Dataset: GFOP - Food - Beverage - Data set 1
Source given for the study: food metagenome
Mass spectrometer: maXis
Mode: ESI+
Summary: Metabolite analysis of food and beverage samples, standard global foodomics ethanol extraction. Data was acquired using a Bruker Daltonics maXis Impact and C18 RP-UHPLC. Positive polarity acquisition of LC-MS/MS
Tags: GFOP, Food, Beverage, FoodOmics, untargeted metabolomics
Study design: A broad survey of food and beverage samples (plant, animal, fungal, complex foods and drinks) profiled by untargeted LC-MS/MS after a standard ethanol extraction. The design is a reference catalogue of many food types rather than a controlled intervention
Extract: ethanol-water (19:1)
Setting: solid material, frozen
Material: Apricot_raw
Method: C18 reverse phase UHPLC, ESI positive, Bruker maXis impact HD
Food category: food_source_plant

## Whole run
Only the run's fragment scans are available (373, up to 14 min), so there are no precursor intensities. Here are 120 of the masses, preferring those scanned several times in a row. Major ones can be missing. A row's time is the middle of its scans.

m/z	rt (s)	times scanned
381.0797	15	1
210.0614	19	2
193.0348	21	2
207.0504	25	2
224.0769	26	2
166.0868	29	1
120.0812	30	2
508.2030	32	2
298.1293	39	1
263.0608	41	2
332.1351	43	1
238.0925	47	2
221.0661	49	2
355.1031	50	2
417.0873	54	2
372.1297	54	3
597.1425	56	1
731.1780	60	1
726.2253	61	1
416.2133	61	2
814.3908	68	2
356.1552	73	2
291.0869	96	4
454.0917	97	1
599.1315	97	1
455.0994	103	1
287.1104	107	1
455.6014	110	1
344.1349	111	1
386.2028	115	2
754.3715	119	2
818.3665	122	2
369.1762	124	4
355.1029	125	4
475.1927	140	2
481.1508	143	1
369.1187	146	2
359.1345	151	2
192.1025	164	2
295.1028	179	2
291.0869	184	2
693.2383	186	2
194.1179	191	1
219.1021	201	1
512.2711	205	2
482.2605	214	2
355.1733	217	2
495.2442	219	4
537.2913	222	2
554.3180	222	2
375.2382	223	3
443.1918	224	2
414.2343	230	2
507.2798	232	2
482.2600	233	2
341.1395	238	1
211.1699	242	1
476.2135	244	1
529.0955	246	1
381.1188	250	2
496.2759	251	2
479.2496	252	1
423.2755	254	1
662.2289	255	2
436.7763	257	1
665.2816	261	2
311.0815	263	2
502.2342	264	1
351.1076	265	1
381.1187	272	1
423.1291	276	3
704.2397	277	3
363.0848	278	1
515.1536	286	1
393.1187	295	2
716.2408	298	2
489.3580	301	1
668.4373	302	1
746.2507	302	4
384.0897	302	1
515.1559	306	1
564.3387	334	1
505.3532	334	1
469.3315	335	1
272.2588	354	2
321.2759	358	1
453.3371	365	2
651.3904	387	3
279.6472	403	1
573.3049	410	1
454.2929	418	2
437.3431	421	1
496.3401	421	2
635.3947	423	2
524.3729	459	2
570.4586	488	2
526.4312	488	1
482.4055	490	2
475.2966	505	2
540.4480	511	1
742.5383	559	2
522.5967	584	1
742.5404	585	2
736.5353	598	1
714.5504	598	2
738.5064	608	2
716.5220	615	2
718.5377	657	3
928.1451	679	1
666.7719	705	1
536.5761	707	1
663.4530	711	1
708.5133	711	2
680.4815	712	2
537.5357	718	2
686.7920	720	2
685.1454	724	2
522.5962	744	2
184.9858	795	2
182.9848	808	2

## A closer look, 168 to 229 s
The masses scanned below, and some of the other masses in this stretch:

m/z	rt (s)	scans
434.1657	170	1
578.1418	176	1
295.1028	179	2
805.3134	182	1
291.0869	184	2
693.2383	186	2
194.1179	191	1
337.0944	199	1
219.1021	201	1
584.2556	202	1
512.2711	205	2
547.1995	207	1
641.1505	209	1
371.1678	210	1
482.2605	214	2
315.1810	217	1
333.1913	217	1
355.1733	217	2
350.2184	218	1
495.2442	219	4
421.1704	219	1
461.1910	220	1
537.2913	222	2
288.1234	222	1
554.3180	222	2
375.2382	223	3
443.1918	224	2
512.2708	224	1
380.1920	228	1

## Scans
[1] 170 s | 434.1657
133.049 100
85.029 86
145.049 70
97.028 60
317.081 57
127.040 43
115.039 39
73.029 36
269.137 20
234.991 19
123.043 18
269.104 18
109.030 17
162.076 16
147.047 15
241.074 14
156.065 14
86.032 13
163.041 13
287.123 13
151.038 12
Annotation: Composition C18H28NO11+; not identified further.

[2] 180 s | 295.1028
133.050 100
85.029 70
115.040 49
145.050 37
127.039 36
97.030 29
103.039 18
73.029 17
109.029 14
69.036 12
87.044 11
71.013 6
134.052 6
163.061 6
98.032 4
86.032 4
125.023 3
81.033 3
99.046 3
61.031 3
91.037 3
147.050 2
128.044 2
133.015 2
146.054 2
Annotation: Composition C11H19O9+; not identified further.
Assigned peaks:
m/z 71.013 C3H3O2+
m/z 73.029 C3H5O2+
m/z 85.029 C4H5O2+
m/z 87.044 C4H7O2+
m/z 97.030 C5H5O2+
m/z 103.039 C4H7O3+
m/z 109.029 C6H5O2+
m/z 115.040 C5H7O3+
m/z 127.039 C6H7O3+
m/z 133.050 C5H9O4+
m/z 145.050 C6H9O4+
m/z 163.061 C6H11O5+

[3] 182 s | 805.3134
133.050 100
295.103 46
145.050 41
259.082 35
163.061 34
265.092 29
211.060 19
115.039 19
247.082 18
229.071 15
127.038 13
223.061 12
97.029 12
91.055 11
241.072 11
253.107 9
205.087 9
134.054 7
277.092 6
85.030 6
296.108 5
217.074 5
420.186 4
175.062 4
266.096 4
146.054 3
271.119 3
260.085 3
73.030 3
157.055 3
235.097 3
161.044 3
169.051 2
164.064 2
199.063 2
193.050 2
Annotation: Best ion formula, uncertain: C36H53O20+.
Assigned peaks:
m/z 91.055 C7H7+
m/z 97.029 C5H5O2+
m/z 115.039 C5H7O3+
m/z 127.038 C6H7O3+
m/z 133.050 C5H9O4+
m/z 145.050 C6H9O4+
m/z 163.061 C6H11O5+
m/z 205.087 C12H13O3+
m/z 211.060 C10H11O5+
m/z 223.061 C11H11O5+
m/z 229.071 C10H13O6+
m/z 241.072 C11H13O6+
m/z 247.082 C10H15O7+
m/z 253.107 C13H17O5+
m/z 259.082 C11H15O7+
m/z 265.092 C10H17O8+
m/z 277.092 C11H17O8+
m/z 295.103 C11H19O9+

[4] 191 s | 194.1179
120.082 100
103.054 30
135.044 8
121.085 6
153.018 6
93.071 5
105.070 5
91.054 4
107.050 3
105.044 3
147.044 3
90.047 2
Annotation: Tentatively Ethyl L-phenylalanate, CCOC(=O)C(N)Cc1ccccc1 (C11H15NO2, [M+H]+).
Structure candidates for C11H15NO2 [M+H]+, most likely first:
0.63 Ethyl L-phenylalanate, CCOC(=O)C(N)Cc1ccccc1
0.37 none of these
Assigned peaks:
m/z 93.071 C7H9+
m/z 103.054 C8H7+ (C3H9NO2 lost)
m/z 105.070 C8H9+ (C3H7NO2 lost)
m/z 120.082 C8H10N+ (C3H6O2 lost)
m/z 135.044 C8H7O2+ (C3H9N lost)

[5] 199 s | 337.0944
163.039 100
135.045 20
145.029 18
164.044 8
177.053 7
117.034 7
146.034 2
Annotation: Likely formula C16H16O8 ([M+H]+, ion C16H17O8+).
Structure candidates for C16H16O8 [M+H]+, most likely first:
0.14 Dactylifric acid, O=C(C=Cc1ccc(O)c(O)c1)OC1C=C(C(=O)O)CC(O)C1O
0.09 3-Caffeoylquinic acid lactone, O=C(C=Cc1ccc(O)c(O)c1)OC1CC2(O)CC(OC2=O)C1O
0.07 4-o-caffeoylshikimic acid, O=C(C=Cc1ccc(O)c(O)c1)OC1C(O)C=C(C(=O)O)CC1O
0.05 O=C(C=Cc1ccc(O)c(O)c1)OC12CC(O)C(O)C(C1)OC2=O
0.65 none of these
Assigned peaks:
m/z 117.034 C8H5O+
m/z 135.045 C8H7O2+
m/z 145.029 C9H5O2+
m/z 163.039 C9H7O3+

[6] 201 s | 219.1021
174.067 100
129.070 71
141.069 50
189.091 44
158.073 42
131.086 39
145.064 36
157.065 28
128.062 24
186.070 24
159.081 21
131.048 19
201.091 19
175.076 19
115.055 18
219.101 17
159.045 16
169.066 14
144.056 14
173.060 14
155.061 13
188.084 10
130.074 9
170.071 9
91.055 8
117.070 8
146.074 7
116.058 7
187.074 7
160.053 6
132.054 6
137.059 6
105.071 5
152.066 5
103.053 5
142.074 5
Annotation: Composition C13H15O3+; not identified further.
Assigned peaks:
m/z 91.055 C7H7+
m/z 105.071 C8H9+
m/z 115.055 C9H7+
m/z 117.070 C9H9+
m/z 128.062 C10H8+•
m/z 129.070 C10H9+ (C3H6O3 lost)
m/z 131.086 C10H11+ (C3H4O3 lost)
m/z 137.059 C8H9O2+ (C5H6O lost)
m/z 141.069 C11H9+ (C2H6O3 lost)
m/z 157.065 C11H9O+ (C2H6O2 lost)
m/z 158.073 C11H10O+•
m/z 159.045 C10H7O2+ (C3H8O lost)
m/z 159.081 C11H11O+ (C2H4O2 lost)
m/z 169.066 C12H9O+
m/z 173.060 C11H9O2+ (C2H6O lost)
m/z 174.067 C11H10O2+•
m/z 175.076 C11H11O2+ (C2H4O lost)
m/z 189.091 C12H13O2+ (CH2O lost)
m/z 201.091 C13H13O2+ (H2O lost)
m/z 219.101 precursor

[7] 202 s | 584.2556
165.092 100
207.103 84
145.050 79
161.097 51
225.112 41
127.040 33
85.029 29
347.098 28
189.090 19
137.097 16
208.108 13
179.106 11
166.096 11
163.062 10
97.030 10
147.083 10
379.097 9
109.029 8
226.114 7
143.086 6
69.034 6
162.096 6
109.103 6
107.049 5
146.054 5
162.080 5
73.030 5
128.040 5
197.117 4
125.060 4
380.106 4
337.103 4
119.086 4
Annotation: Likely formula C24H38O15 ([M+NH4]+, ion C24H42NO15+).
Assigned peaks:
m/z 69.034 C4H5O+
m/z 85.029 C4H5O2+
m/z 107.049 C7H7O+
m/z 109.029 C6H5O2+
m/z 125.060 C7H9O2+
m/z 127.040 C6H7O3+
m/z 137.097 C9H13O+
m/z 143.086 C11H11+
m/z 145.050 C6H9O4+
m/z 161.097 C11H13O+
m/z 165.092 C10H13O2+
m/z 189.090 C12H13O2+
m/z 197.117 C11H17O3+
m/z 207.103 C12H15O3+
m/z 225.112 C12H17O4+
m/z 347.098 C14H19O10+

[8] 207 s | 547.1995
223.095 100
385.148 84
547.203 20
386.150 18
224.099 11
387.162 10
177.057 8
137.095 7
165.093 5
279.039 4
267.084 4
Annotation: Likely formula C22H36O14 ([M+Na]+, ion C22H36NaO14+).
Assigned peaks:
m/z 223.095 C10H16NaO4+
m/z 385.148 C16H26NaO9+
m/z 387.162 C16H28NaO9+
m/z 547.203 precursor

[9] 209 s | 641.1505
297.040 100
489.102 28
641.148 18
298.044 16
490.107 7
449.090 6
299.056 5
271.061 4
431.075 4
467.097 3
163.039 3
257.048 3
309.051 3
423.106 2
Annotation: Likely formula C31H28O15 ([M+H]+, ion C31H29O15+).
Assigned peaks:
m/z 271.061 C15H11O5+
m/z 297.040 C16H9O6+
m/z 299.056 C16H11O6+
m/z 449.090 C24H17O9+
m/z 489.102 C23H21O12+
m/z 641.148 precursor

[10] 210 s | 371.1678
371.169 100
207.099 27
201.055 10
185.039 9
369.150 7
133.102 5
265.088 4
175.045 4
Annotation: Likely formula C16H28O8 ([M+Na]+, ion C16H28NaO8+). Another ion of the same compound would help confirm this.
Assigned peaks:
m/z 133.102 C10H13+
m/z 201.055 C12H9O3+
m/z 207.099 C10H16NaO3+
m/z 371.169 precursor

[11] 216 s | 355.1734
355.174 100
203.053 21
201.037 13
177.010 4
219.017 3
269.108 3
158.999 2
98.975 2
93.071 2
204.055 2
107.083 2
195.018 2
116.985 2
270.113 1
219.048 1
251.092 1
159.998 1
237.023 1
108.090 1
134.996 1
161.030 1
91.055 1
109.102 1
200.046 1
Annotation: Likely formula C16H28O7 ([M+Na]+, ion C16H28NaO7+).
Assigned peaks:
m/z 93.071 C7H9+
m/z 201.037 C6H10NaO6+
m/z 203.053 C6H12NaO6+
m/z 219.048 C6H12NaO7+
m/z 355.174 precursor

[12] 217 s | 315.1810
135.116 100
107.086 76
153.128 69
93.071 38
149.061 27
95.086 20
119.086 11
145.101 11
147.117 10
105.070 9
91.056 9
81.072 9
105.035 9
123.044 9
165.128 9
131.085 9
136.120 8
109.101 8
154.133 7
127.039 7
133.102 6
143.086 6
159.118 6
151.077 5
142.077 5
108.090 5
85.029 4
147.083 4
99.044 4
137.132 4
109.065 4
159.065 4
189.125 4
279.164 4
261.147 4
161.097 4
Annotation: Composition C16H27O6+; not identified further.
Assigned peaks:
m/z 85.029 C4H5O2+
m/z 93.071 C7H9+
m/z 95.086 C7H11+
m/z 99.044 C5H7O2+
m/z 105.035 C7H5O+
m/z 105.070 C8H9+
m/z 107.086 C8H11+
m/z 109.065 C7H9O+
m/z 109.101 C8H13+
m/z 119.086 C9H11+
m/z 123.044 C7H7O2+
m/z 127.039 C6H7O3+
m/z 133.102 C10H13+
m/z 135.116 C10H15+
m/z 137.132 C10H17+
m/z 143.086 C11H11+
m/z 145.101 C11H13+
m/z 147.117 C11H15+
m/z 149.061 C9H9O2+
m/z 153.128 C10H17O+
m/z 159.118 C12H15+
m/z 165.128 C11H17O+

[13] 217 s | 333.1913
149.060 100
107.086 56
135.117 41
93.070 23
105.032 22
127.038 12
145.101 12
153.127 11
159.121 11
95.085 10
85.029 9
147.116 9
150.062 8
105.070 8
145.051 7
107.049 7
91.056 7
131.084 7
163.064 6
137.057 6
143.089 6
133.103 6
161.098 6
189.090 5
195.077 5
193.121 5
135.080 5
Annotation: Comes out with scan 11, and together they fit one molecule, C16H28O7, as [M+Na]+ there and [M+H]+ here. So this ion is probably C16H29O7+.
Assigned peaks:
m/z 85.029 C4H5O2+
m/z 93.070 C7H9+
m/z 95.085 C7H11+
m/z 105.070 C8H9+
m/z 107.049 C7H7O+
m/z 107.086 C8H11+
m/z 135.080 C9H11O+
m/z 135.117 C10H15+
m/z 145.101 C11H13+
m/z 149.060 C9H9O2+

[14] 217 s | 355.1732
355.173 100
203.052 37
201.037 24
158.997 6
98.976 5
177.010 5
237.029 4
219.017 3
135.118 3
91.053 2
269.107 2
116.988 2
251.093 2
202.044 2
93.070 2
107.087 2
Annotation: Composition C16H28NaO7+; not identified further. A better scan would help confirm this.

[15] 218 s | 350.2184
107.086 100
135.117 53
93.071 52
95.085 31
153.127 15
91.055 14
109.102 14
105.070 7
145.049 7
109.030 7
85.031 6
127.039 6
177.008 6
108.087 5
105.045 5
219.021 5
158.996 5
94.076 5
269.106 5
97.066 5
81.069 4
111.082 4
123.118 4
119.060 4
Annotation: Comes out with scan 11, and the two masses fit one molecule, C16H28O7, as [M+Na]+ there and [M+NH4]+ here. That would make the ion C16H32NO7+.
Structure candidates for C16H28O7 [M+NH4]+, most likely first:
0.05 CC(C)C1(OC2OC(CO)C(O)C(O)C2O)CC=C(CO)CC1
0.05 CC(C)=CCC(O)C(C)=CCOC1OC(CO)C(O)C(O)C1O
0.90 none of these
Assigned peaks:
m/z 91.055 C7H7+
m/z 93.071 C7H9+
m/z 105.070 C8H9+
m/z 107.086 C8H11+
m/z 109.102 C8H13+
m/z 127.039 C6H7O3+
m/z 135.117 C10H15+
m/z 153.127 C10H17O+

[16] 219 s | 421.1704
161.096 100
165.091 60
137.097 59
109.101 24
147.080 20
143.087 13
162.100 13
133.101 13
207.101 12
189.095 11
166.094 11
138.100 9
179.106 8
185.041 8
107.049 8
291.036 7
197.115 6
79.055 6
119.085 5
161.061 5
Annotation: Best ion formula, uncertain: C18H29O11+.
Structure candidates for C18H28O11 [M+H]+, most likely first:
0.14 CC(=CC=CCC(C)C(O)CC(=O)O)C(=O)OCC(O)C(O)C(O)C(O)C(=O)O (in silico)
0.86 none of these
Assigned peaks:
m/z 79.055 C6H7+
m/z 107.049 C7H7O+
m/z 109.101 C8H13+
m/z 133.101 C10H13+
m/z 137.097 C9H13O+
m/z 143.087 C11H11+
m/z 147.080 C10H11O+
m/z 161.061 C10H9O2+
m/z 161.096 C11H13O+
m/z 165.091 C10H13O2+
m/z 291.036 C10H11O10+

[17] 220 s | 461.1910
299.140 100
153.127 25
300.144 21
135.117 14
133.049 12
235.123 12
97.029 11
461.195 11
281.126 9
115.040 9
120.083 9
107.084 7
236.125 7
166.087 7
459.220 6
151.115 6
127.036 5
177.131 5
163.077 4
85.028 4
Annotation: Neutral losses: C6H10O5 to 299.140. Fragments with one fitting formula: 135.117 C10H15+, 115.040 C5H7O3+, 97.029 C5H5O2+. No confident formula. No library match.

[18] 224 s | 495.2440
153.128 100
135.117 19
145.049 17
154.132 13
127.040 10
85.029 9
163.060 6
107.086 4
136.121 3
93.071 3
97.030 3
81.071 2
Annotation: Composition C22H39O12+; not identified further.
Assigned peaks:
m/z 85.029 C4H5O2+
m/z 127.040 C6H7O3+
m/z 135.117 C10H15+
m/z 145.049 C6H9O4+
m/z 153.128 C10H17O+
m/z 163.060 C6H11O5+

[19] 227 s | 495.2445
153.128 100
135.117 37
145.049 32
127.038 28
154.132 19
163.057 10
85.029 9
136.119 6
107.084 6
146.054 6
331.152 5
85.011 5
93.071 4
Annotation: Best ion formula, uncertain: C22H39O12+. A better scan would help confirm this.
Assigned peaks:
m/z 85.029 C4H5O2+
m/z 135.117 C10H15+
m/z 145.049 C6H9O4+
m/z 153.128 C10H17O+

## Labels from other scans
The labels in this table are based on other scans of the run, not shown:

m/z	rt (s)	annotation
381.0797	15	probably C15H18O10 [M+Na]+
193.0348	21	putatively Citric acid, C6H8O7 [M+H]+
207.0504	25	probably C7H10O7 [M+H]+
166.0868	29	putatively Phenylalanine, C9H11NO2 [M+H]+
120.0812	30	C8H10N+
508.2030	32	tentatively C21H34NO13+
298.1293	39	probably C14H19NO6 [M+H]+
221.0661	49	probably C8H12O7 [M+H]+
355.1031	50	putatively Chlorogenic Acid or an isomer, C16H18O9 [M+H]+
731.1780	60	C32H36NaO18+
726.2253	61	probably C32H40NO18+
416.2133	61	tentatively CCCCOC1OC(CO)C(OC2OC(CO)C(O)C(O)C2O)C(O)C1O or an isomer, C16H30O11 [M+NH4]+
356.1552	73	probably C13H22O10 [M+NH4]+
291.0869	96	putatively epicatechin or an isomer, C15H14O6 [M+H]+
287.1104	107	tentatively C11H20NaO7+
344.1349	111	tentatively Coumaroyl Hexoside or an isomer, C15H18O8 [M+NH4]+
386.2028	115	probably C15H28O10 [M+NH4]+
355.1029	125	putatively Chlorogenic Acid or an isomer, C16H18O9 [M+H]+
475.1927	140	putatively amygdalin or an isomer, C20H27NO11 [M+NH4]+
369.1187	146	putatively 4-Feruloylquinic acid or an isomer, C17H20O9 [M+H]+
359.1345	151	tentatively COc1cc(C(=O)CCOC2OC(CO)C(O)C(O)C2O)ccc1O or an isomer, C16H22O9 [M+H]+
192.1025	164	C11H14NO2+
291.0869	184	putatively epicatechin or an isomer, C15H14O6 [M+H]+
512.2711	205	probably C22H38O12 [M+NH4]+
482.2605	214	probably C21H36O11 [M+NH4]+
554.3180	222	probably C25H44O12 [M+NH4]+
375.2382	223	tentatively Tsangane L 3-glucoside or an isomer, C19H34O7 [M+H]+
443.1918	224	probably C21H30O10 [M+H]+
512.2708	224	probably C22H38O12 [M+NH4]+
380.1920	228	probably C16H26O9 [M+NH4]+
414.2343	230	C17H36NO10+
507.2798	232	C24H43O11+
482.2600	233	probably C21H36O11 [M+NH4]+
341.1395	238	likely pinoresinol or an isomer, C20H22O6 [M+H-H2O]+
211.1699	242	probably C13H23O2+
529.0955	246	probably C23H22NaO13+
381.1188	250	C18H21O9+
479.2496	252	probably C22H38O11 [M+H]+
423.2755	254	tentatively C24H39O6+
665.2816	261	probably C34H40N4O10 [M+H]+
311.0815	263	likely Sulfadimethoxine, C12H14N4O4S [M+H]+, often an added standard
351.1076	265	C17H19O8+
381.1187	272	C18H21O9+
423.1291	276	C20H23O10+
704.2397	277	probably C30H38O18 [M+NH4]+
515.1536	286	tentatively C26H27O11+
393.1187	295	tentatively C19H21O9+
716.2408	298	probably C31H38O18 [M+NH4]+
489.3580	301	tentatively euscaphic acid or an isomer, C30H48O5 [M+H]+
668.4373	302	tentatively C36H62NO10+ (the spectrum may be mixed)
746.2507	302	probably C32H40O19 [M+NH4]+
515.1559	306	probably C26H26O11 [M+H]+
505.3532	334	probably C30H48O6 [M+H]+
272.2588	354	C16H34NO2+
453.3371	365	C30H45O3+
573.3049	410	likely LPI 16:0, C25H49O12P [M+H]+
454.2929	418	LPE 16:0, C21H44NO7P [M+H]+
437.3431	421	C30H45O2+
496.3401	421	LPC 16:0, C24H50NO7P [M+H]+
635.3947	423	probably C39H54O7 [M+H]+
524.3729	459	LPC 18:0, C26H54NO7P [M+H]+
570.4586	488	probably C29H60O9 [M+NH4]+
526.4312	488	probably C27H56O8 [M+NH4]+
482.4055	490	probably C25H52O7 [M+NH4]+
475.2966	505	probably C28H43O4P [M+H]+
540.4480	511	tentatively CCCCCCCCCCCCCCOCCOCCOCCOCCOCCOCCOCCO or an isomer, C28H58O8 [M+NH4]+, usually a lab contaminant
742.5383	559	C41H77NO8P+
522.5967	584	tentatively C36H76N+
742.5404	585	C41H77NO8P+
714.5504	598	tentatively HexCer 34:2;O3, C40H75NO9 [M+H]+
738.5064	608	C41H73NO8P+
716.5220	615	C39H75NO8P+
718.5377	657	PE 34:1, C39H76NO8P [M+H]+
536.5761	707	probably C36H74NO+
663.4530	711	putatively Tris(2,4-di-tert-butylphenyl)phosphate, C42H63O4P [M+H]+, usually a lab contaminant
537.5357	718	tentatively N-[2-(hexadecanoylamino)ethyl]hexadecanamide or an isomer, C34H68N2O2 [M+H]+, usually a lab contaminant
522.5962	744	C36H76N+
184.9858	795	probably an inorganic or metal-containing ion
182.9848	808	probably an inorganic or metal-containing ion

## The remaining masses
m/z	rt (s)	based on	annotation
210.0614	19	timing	probably [M+NH4]+ of the molecule that gives 193.0348 (putatively Citric acid)
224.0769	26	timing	probably [M+NH4]+ of the molecule that gives 207.0504 (C7H10O7)
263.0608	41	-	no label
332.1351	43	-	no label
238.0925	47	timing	probably [M+NH4]+ of the molecule that gives 221.0661 (C8H12O7)
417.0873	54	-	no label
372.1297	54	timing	probably [M+NH4]+ of the molecule that gives 355.1031 (putatively Chlorogenic Acid or an isomer)
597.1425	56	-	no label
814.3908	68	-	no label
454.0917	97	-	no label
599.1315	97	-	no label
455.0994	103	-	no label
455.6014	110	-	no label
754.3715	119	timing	probably [2M+NH4]+ of the molecule that gives 386.2028 (C15H28O10)
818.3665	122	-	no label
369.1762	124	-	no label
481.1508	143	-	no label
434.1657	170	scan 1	probably C18H28NO11+
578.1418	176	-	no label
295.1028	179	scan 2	C11H19O9+
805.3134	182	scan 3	tentatively C36H53O20+
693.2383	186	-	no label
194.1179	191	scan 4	tentatively Ethyl L-phenylalanate, C11H15NO2 [M+H]+
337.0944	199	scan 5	probably C16H16O8 [M+H]+
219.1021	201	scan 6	C13H15O3+
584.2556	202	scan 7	probably C24H38O15 [M+NH4]+
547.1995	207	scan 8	probably C22H36O14 [M+Na]+
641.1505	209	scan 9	probably C31H28O15 [M+H]+
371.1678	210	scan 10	probably C16H28O8 [M+Na]+
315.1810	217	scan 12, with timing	probably [M+H-H2O]+ of the molecule that gives 350.2184 (C16H28O7)
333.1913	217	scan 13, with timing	probably [M+H]+ of the molecule that gives 350.2184 (C16H28O7)
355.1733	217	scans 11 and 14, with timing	probably [M+Na]+ of the molecule that gives 350.2184 (C16H28O7)
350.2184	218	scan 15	probably C16H28O7 [M+NH4]+
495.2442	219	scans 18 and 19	C22H39O12+
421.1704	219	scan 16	tentatively C18H29O11+
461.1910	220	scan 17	no label
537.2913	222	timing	probably [M+H]+ of the molecule that gives 554.3180 (C25H44O12)
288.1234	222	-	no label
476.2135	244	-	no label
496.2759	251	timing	probably [M+NH4]+ of the molecule that gives 479.2496 (C22H38O11)
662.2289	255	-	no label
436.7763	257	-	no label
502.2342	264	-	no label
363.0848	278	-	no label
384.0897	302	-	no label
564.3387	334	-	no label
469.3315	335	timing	probably [M+H-2H2O]+ of the molecule that gives 505.3532 (C30H48O6)
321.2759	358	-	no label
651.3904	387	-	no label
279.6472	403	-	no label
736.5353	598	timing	probably [M+Na]+ of the molecule that gives 714.5504 (tentatively HexCer 34:2;O3)
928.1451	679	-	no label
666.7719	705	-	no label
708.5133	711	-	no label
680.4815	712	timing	probably [M+NH4]+ of the molecule that gives 663.4530 (putatively Tris(2,4-di-tert-butylphenyl)phosphate), usually a lab contaminant
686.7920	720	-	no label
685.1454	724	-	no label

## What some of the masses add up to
- At 21 s, 2 masses probably come from one molecule, putatively Citric acid (C6H8O7): 193.0348 [M+H]+ and 210.0614 [M+NH4]+.
- At 25 s, 2 masses probably come from one molecule, C7H10O7: 207.0504 [M+H]+ and 224.0769 [M+NH4]+.
- At 49 s, 2 masses probably come from one molecule, C8H12O7: 221.0661 [M+H]+ and 238.0925 [M+NH4]+.
- At 50 s, 2 masses probably come from one molecule, putatively Chlorogenic Acid or an isomer (C16H18O9): 355.1031 [M+H]+ and 372.1297 [M+NH4]+.
- At 115 s, 2 masses probably come from one molecule, C15H28O10: 386.2028 [M+NH4]+ and 754.3715 [2M+NH4]+.
- At 218 s, 4 masses probably come from one molecule, C16H28O7: 350.2184 [M+NH4]+, 333.1913 [M+H]+, 355.1733 [M+Na]+ and 315.1810 [M+H-H2O]+.
- At 222 s, 2 masses probably come from one molecule, C25H44O12: 554.3180 [M+NH4]+ and 537.2913 [M+H]+.
- At 252 s, 2 masses probably come from one molecule, C22H38O11: 479.2496 [M+H]+ and 496.2759 [M+NH4]+.
- At 334 s, 2 masses probably come from one molecule, C30H48O6: 505.3532 [M+H]+ and 469.3315 [M+H-2H2O]+.
- At 598 s, 2 masses probably come from one molecule, tentatively HexCer 34:2;O3 (C40H75NO9): 714.5504 [M+H]+ and 736.5353 [M+Na]+.
- At 711 s, 2 masses probably come from one molecule, putatively Tris(2,4-di-tert-butylphenyl)phosphate (C42H63O4P), usually a lab contaminant: 663.4530 [M+H]+ and 680.4815 [M+NH4]+.